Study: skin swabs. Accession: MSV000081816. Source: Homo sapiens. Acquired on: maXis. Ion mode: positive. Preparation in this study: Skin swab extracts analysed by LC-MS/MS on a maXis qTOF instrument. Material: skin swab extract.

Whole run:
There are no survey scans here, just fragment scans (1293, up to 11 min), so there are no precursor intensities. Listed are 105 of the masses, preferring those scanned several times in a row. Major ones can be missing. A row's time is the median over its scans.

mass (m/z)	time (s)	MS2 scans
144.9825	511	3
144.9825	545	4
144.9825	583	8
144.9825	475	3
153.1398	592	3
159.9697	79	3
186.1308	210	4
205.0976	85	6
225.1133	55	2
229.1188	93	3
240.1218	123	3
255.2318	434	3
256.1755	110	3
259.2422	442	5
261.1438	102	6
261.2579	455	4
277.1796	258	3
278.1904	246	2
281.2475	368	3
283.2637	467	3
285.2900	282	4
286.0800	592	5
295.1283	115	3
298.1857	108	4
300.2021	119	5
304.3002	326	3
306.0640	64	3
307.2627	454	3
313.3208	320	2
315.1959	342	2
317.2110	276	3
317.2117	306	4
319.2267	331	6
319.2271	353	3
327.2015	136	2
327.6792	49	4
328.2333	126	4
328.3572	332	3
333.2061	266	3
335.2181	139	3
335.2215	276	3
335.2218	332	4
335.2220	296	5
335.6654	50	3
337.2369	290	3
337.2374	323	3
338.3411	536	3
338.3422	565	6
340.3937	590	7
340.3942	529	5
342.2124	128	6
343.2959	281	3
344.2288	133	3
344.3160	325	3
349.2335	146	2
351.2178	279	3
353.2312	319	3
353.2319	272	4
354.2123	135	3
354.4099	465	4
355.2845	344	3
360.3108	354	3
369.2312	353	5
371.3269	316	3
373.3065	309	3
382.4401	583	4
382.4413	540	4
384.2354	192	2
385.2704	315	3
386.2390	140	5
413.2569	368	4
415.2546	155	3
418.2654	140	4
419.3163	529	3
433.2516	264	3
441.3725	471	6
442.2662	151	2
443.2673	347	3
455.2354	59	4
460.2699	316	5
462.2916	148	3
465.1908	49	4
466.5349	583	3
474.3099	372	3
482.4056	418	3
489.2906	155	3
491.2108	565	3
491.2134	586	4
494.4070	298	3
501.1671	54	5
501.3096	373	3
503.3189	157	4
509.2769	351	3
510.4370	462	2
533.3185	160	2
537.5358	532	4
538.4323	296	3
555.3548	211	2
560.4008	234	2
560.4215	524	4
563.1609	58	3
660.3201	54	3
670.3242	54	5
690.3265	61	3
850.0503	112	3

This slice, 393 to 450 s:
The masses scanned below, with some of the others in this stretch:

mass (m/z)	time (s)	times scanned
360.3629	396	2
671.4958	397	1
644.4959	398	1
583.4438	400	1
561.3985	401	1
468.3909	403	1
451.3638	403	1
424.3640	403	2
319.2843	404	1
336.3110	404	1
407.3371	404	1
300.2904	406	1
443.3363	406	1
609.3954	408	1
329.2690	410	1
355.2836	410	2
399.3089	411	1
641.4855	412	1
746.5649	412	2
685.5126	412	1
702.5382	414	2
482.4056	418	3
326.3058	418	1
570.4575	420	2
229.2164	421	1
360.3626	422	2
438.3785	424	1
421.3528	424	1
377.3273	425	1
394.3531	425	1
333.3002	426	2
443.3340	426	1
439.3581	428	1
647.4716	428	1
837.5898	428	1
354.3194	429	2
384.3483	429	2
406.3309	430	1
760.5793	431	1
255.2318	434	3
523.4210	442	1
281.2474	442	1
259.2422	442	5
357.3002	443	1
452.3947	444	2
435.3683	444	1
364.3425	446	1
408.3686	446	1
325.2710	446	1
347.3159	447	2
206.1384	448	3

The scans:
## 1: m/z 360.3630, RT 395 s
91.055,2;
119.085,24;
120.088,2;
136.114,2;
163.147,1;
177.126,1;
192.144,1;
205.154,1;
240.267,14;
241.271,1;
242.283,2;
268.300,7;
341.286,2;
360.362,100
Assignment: Composition C25H46N+; not identified further. Class: Benzene and substituted derivatives.
Peak formulas, by exact mass: 91.055 = C7H7+; 119.085 = C9H11+; 136.114 = C9H14N+; 163.147 = C12H19+ loss of C13H27N; 240.267 = C16H34N+ loss of C9H12; 242.283 = C16H36N+ loss of C9H10; 268.300 = C18H38N+ loss of C7H8; 360.362 = C25H46N+ (precursor)

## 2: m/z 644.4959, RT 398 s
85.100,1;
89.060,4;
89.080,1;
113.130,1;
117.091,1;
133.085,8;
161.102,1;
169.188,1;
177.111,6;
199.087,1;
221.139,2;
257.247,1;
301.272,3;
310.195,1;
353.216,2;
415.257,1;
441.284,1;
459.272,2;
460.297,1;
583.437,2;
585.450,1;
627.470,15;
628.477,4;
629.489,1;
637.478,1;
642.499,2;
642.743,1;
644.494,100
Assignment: Likely formula C32H66O11 ([M+NH4]+, ion C32H70NO11+).
Possible structures for C32H66O11 [M+NH4]+ (probability): CCCCCCCCCCCCOCCOCCOCCOCCOCCOCCOCCOCCOCCOCCO 51%; none of these 49%
Peak formulas, by exact mass: 85.100 = C6H13+; 89.060 = C4H9O2+; 117.091 = C6H13O2+; 133.085 = C6H13O3+; 177.111 = C8H17O4+; 221.139 = C10H21O5+; 257.247 = C16H33O2+; 301.272 = C18H37O3+; 353.216 = C16H33O8+; 415.257 = C18H39O10+; 583.437 = C30H63O10+ loss of C2H7NO; 627.470 = C32H67O11+ loss of NH3; 644.494 = C32H70NO11+ (precursor)

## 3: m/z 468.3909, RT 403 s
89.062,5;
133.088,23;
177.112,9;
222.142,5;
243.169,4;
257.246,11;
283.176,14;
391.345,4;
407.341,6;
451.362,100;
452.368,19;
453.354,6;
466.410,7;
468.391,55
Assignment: Composition C24H54NO7+; not identified further.
Peak formulas, by exact mass: 257.246 = C16H33O2+; 283.176 = C12H27O7+ loss of C12H27N; 391.345 = C22H47O5+ loss of C2H7NO2; 407.341 = C22H47O6+ loss of C2H7NO; 451.362 = C24H51O7+ loss of NH3; 468.391 = C24H54NO7+ (precursor)

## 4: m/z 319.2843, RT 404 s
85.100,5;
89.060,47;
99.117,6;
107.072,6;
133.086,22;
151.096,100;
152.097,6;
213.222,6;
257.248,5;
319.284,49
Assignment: [M+H]+, C18H38O4, CCCCCCCCCCCCOCCOCCOCCO, Triethylene Glycol Monododecyl Ether [level 2] Chain, branch and double-bond positions are not determined.
Peak formulas, by exact mass: 85.100 = C6H13+; 99.117 = C7H15+; 107.072 = C4H11O3+; 151.096 = C6H15O4+ loss of C12H24; 319.284 = C18H39O4+ (precursor)

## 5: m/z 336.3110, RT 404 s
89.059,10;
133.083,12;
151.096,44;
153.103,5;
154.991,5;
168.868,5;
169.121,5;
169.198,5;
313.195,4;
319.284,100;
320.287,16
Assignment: Comes out with scan 4, and together they fit one molecule, C18H38O4, as [M+H]+ there and [M+NH4]+ here. The ion is then C18H42NO4+.
Peak formulas, by exact mass: 151.096 = C6H15O4+ loss of C12H27N; 169.121 = C10H17O2+; 319.284 = C18H39O4+ loss of NH3

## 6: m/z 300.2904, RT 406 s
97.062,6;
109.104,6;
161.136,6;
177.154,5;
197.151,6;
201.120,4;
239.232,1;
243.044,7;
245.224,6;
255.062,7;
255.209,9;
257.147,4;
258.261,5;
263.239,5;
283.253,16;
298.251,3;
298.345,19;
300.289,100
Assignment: Ion formula probably C18H38NO2+. A better scan would help confirm this.

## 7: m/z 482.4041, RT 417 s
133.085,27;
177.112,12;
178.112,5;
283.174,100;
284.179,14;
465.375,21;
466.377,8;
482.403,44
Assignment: Likely formula C25H52O7 ([M+NH4]+, ion C25H56NO7+). Class: Organooxygen compounds.
Peak formulas, by exact mass: 283.174 = C12H27O7+ loss of C13H29N; 465.375 = C25H53O7+ loss of NH3; 482.403 = C25H56NO7+ (precursor)

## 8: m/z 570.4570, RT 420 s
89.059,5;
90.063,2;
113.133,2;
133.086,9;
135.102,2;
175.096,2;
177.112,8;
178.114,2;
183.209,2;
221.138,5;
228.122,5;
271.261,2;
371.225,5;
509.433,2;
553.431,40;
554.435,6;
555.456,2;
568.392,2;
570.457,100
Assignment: Likely formula C29H60O9 ([M+NH4]+, ion C29H64NO9+).
Possible structures for C29H60O9 [M+NH4]+ (probability): CCCCCCCCCCCCCOCCOCCOCCOCCOCCOCCOCCOCCO 33%; CC(C)CCCCCCCCCCOCCOCCOCCOCCOCCOCCOCCOCCO 7%; none of these 60%
Peak formulas, by exact mass: 89.059 = C4H9O2+; 113.133 = C8H17+; 133.086 = C6H13O3+; 135.102 = C6H15O3+; 175.096 = C8H15O4+; 177.112 = C8H17O4+; 183.209 = C13H27+; 221.138 = C10H21O5+; 228.122 = C11H18NO4+; 271.261 = C17H35O2+; 371.225 = C16H35O9+ loss of C13H29N; 553.431 = C29H61O9+ loss of NH3; 570.457 = C29H64NO9+ (precursor)

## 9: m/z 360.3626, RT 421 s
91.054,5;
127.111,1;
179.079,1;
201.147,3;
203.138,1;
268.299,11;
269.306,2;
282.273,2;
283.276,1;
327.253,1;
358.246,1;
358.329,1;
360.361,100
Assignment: Cetalkonium, CCCCCCCCCCCCCCCC[N+](C)(C)Cc1ccccc1 or a close isomer (C25H46N, [M]+). Class: Benzene and substituted derivatives.
Possible structures for C25H46N [M]+ (probability): Cetalkonium, CCCCCCCCCCCCCCCC[N+](C)(C)Cc1ccccc1 39%; benzyl-decyl-heptyl-methylazanium, CCCCCCCCCC[N+](C)(CCCCCCC)Cc1ccccc1 7%; none of these 54%
Peak formulas, by exact mass: 91.054 = C7H7+; 268.299 = C18H38N+ loss of C7H8; 360.361 = C25H46N+ (precursor)

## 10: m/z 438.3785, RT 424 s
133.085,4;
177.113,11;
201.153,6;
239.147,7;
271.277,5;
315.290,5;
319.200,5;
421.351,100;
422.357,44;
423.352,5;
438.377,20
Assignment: Likely formula C23H48O6 ([M+NH4]+, ion C23H52NO6+). Class: Organooxygen compounds.
Possible structures for C23H48O6 [M+NH4]+ (probability): 2-[2-[2-[2-(2-tridecoxyethoxy)ethoxy]ethoxy]ethoxy]ethanol, CCCCCCCCCCCCCOCCOCCOCCOCCOCCO 41%; none of these 59%
Peak formulas, by exact mass: 239.147 = C10H23O6+ loss of C13H29N; 421.351 = C23H49O6+ loss of NH3; 438.377 = C23H52NO6+ (precursor)

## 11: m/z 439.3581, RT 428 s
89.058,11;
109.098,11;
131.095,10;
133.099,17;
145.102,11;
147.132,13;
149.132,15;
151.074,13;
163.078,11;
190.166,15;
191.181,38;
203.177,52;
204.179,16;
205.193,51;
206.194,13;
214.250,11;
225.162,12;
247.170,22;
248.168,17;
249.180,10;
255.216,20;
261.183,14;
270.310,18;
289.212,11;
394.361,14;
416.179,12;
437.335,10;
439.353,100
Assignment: Composition C30H47O2+; not identified further.
Peak formulas, by exact mass: 133.099 = C10H13+; 145.102 = C11H13+; 149.132 = C11H17+; 151.074 = C9H11O2+; 191.181 = C14H23+; 203.177 = C15H23+; 205.193 = C15H25+; 225.162 = C17H21+; 247.170 = C16H23O2+ loss of C14H24; 261.183 = C17H25O2+ loss of C13H22; 439.353 = C30H47O2+ (precursor)

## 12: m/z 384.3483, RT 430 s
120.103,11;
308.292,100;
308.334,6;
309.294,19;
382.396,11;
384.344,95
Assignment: Tentative formulas, best first: C23H46NO3+ 0.53. If right, neutral C23H45NO3, [M+H]+. Assuming C23H46NO3+: assigned ions: 308.334 C21H42N+, 308.292 C20H38NO+, 120.103 C5H14NO2+.

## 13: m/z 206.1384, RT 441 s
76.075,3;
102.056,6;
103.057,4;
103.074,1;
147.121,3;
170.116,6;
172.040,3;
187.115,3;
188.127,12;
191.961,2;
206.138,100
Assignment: Likely Dexpanthenol, CC(C)(CO)C(O)C(=O)NCCCO (C9H19NO4, [M+H]+). Class: Fatty Acyls.
Possible structures for C9H19NO4 [M+H]+ (probability): Dexpanthenol, CC(C)(CO)C(O)C(=O)NCCCO 89%; none of these 11%
Peak formulas, by exact mass: 76.075 = C3H10NO+ loss of C6H10O3; 102.056 = C4H8NO2+ loss of C5H12O2; 103.074 = C5H11O2+ loss of C4H9NO2; 170.116 = C9H16NO2+ loss of 2 H2O; 188.127 = C9H18NO3+ loss of H2O; 206.138 = C9H20NO4+ (precursor)

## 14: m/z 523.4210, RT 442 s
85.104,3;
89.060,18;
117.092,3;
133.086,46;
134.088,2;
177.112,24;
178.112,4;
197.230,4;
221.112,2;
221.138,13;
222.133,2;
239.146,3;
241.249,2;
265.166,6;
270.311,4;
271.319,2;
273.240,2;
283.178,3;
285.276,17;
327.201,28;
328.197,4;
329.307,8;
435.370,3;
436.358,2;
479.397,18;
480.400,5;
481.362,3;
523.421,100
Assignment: Likely formula C28H58O8 ([M+H]+, ion C28H59O8+). Class: Organooxygen compounds.
Possible structures for C28H58O8 [M+H]+ (probability): CCCCCCCCCCCCCCOCCOCCOCCOCCOCCOCCOCCO 45%; none of these 55%
Peak formulas, by exact mass: 117.092 = C6H13O2+; 239.146 = C10H23O6+; 265.166 = C12H25O6+; 273.240 = C16H33O3+; 283.178 = C12H27O7+; 285.276 = C18H37O2+; 327.201 = C14H31O8+ loss of C14H28; 329.307 = C20H41O3+ loss of C8H18O5; 435.370 = C24H51O6+ loss of C4H8O2; 479.397 = C26H55O7+ loss of C2H4O; 523.421 = C28H59O8+ (precursor)

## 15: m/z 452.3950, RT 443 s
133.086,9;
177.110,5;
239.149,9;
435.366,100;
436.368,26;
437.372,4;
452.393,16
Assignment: [M+NH4]+ of C24H50O6; a weak lead is CCCCCCCCCCCCCCOCCOCCOCCOCCOCCO or something close to it.
Peak formulas, by exact mass: 239.149 = C10H23O6+; 435.366 = C24H51O6+ loss of NH3; 452.393 = C24H54NO6+ (precursor)

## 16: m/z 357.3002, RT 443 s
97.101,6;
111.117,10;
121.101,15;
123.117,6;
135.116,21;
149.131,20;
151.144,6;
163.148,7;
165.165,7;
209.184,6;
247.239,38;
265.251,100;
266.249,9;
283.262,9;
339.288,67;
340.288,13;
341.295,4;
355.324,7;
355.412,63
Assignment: Likely formula C21H40O4 ([M+H]+, ion C21H41O4+). Class: Glycerolipids.
Peak formulas, by exact mass: 97.101 = C7H13+; 111.117 = C8H15+; 121.101 = C9H13+; 123.117 = C9H15+; 135.116 = C10H15+; 149.131 = C11H17+; 163.148 = C12H19+; 165.165 = C12H21+ loss of C9H20O4; 247.239 = C18H31+; 265.251 = C18H33O+ loss of C3H8O3; 283.262 = C18H35O2+ loss of C3H6O2; 339.288 = C21H39O3+ loss of H2O

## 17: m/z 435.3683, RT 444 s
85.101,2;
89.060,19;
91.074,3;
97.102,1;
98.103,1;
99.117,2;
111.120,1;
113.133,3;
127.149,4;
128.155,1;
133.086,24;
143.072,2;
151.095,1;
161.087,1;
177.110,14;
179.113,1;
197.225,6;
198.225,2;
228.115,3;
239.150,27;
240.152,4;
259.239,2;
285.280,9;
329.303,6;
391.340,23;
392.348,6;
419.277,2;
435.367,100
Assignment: Appears at about the same time as scan 15, and the two masses fit one molecule, C24H50O6, as [M+NH4]+ there and [M+H]+ here. That would make the ion C24H51O6+.
Peak formulas, by exact mass: 85.101 = C6H13+; 91.074 = C4H11O2+; 97.102 = C7H13+; 99.117 = C7H15+; 113.133 = C8H17+; 127.149 = C9H19+; 151.095 = C6H15O4+; 197.225 = C14H29+; 239.150 = C10H23O6+ loss of C14H28; 285.280 = C18H37O2+ loss of C6H14O4; 329.303 = C20H41O3+ loss of C4H10O3; 391.340 = C22H47O5+ loss of C2H4O; 435.367 = C24H51O6+ (precursor)

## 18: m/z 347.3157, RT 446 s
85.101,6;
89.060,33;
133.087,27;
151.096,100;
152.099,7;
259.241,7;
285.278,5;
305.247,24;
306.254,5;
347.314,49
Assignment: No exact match. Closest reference: Triethylene Glycol Monododecyl Ether, CCCCCCCCCCCCOCCOCCOCCO ([M+H]+ 319.2843), shifted by +28.0313 (+C2H4). So [M+H]+ of C20H42O4. Suggests C2H4 more (chain two carbons longer, or two methyls). The scaffold is a hypothesis.
Peak formulas, by exact mass: 85.101 = C6H13+; 151.096 = C6H15O4+ loss of C14H28; 347.314 = C20H43O4+ (precursor)

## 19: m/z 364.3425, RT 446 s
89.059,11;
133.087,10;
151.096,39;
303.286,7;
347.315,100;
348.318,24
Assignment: Appears at about the same time as scan 18, and together they fit one molecule, C20H42O4, as [M+H]+ there and [M+NH4]+ here. So this ion is probably C20H46NO4+.
Possible structures for C20H42O4 [M+NH4]+ (probability): 2-[2-(2-tetradecoxyethoxy)ethoxy]ethanol, CCCCCCCCCCCCCCOCCOCCOCCO 47%; none of these 53%
Peak formulas, by exact mass: 151.096 = C6H15O4+; 303.286 = C18H39O3+ loss of C2H7NO; 347.315 = C20H43O4+ loss of NH3

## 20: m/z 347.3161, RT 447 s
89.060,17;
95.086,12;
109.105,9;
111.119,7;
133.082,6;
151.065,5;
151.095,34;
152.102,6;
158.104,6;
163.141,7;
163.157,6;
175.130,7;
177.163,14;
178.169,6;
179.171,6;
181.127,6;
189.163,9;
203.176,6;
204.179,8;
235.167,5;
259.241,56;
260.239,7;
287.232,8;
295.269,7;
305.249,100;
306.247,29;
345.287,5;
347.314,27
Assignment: Likely formula C20H42O4 ([M+H]+, ion C20H43O4+). Class: Organooxygen compounds.
Possible structures for C20H42O4 [M+H]+ (probability): 2-[2-(2-tetradecoxyethoxy)ethoxy]ethanol, CCCCCCCCCCCCCCOCCOCCOCCO 52%; none of these 48%
Peak formulas, by exact mass: 95.086 = C7H11+; 151.095 = C6H15O4+ loss of C14H28; 177.163 = C13H21+; 189.163 = C14H21+; 259.241 = C19H31+; 347.314 = C20H43O4+ (precursor)

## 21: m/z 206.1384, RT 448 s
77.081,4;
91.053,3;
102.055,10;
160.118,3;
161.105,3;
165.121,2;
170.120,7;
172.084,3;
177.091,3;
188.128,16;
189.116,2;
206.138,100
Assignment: [M+H]+ of C9H19NO4; a weak lead is Dexpanthenol, CC(C)(CO)C(O)C(=O)NCCCO or something close to it. A better scan would help confirm this.
Possible structures for C9H19NO4 [M+H]+ (probability): Dexpanthenol, CC(C)(CO)C(O)C(=O)NCCCO 27%; 2-propylazepane-3,4,5,6-tetrol, CCCC1NCC(O)C(O)C(O)C1O 3%; none of these 70%
Peak formulas, by exact mass: 91.053 = C7H7+; 102.055 = C4H8NO2+ loss of C5H12O2; 188.128 = C9H18NO3+ loss of H2O; 206.138 = C9H20NO4+ (precursor)

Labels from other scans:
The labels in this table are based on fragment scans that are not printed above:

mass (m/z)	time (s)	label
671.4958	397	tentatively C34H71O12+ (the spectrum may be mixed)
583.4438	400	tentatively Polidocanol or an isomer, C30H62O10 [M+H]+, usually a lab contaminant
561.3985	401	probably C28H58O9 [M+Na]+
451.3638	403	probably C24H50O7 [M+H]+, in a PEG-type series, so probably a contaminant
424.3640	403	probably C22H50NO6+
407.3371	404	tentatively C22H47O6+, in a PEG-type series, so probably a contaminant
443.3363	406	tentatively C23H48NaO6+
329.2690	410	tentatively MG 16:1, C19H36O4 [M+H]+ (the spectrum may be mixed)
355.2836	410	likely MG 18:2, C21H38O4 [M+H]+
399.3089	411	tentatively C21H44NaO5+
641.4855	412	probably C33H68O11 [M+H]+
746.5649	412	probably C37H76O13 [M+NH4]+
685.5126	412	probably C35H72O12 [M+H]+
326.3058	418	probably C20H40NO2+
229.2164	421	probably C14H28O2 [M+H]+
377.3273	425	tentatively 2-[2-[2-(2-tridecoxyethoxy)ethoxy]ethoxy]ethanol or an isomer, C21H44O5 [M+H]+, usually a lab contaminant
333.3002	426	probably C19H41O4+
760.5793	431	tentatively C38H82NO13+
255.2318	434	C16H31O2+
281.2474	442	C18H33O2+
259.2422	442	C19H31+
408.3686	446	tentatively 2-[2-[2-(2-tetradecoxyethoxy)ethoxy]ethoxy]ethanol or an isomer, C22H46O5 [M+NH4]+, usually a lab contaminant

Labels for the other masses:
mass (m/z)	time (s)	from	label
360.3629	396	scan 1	C25H46N+
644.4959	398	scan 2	probably C32H66O11 [M+NH4]+
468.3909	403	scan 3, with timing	probably [M+NH4]+ of the molecule that gives 451.3638 (C24H50O7), in a PEG-type series, so probably a contaminant
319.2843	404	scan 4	putatively Triethylene Glycol Monododecyl Ether or an isomer, C18H38O4 [M+H]+, usually a lab contaminant
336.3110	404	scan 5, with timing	probably [M+NH4]+ of the molecule that gives 319.2843 (putatively Triethylene Glycol Monododecyl Ether or an isomer), usually a lab contaminant
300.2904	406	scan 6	tentatively C18H38NO2+
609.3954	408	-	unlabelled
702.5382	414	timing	probably [M+NH4]+ of the molecule that gives 685.5126 (C35H72O12)
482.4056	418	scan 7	probably C25H52O7 [M+NH4]+
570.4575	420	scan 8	probably C29H60O9 [M+NH4]+
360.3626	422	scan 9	Cetalkonium or an isomer, C25H46N [M]+, usually a lab contaminant
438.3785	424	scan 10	probably C23H48O6 [M+NH4]+
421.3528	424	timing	probably [M+H]+ of the molecule that gives 438.3785 (C23H48O6)
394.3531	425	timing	probably [M+NH4]+ of the molecule that gives 377.3273 (C21H44O5), usually a lab contaminant
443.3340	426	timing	probably [M+Na]+ of the molecule that gives 438.3785 (C23H48O6)
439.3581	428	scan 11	C30H47O2+
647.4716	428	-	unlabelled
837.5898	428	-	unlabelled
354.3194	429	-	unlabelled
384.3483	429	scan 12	unlabelled
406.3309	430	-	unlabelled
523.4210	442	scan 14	probably C28H58O8 [M+H]+
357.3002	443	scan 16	probably C21H40O4 [M+H]+
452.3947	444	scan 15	tentatively CCCCCCCCCCCCCCOCCOCCOCCOCCOCCO or an isomer, C24H50O6 [M+NH4]+, usually a lab contaminant
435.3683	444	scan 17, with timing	probably [M+H]+ of the molecule that gives 452.3947 (tentatively CCCCCCCCCCCCCCOCCOCCOCCOCCOCCO or an isomer), usually a lab contaminant
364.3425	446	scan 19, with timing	probably [M+NH4]+ of the molecule that gives 347.3159 (C20H42O4)
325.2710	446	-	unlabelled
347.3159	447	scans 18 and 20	probably C20H42O4 [M+H]+
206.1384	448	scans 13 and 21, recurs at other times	likely Dexpanthenol, C9H19NO4 [M+H]+ (perhaps background, or a peak's tail)

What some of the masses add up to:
- At 403 s, 2 masses probably come from one molecule, C24H50O7, in a PEG-type series, so probably a contaminant: 451.3638 [M+H]+ and 468.3909 [M+NH4]+.
- At 404 s, 2 masses probably come from one molecule, putatively Triethylene Glycol Monododecyl Ether or an isomer (C18H38O4), usually a lab contaminant: 319.2843 [M+H]+ and 336.3110 [M+NH4]+.
- At 412 s, 2 masses probably come from one molecule, C35H72O12: 685.5126 [M+H]+ and 702.5382 [M+NH4]+.
- At 424 s, 3 masses probably come from one molecule, C23H48O6: 438.3785 [M+NH4]+, 421.3528 [M+H]+ and 443.3340 [M+Na]+.
- At 425 s, 2 masses probably come from one molecule, tentatively 2-[2-[2-(2-tridecoxyethoxy)ethoxy]ethoxy]ethanol or an isomer (C21H44O5), usually a lab contaminant: 377.3273 [M+H]+ and 394.3531 [M+NH4]+.
- At 444 s, 2 masses probably come from one molecule, tentatively CCCCCCCCCCCCCCOCCOCCOCCOCCOCCO or an isomer (C24H50O6), usually a lab contaminant: 452.3947 [M+NH4]+ and 435.3683 [M+H]+.
- At 447 s, 2 masses probably come from one molecule, C20H42O4: 347.3159 [M+H]+ and 364.3425 [M+NH4]+.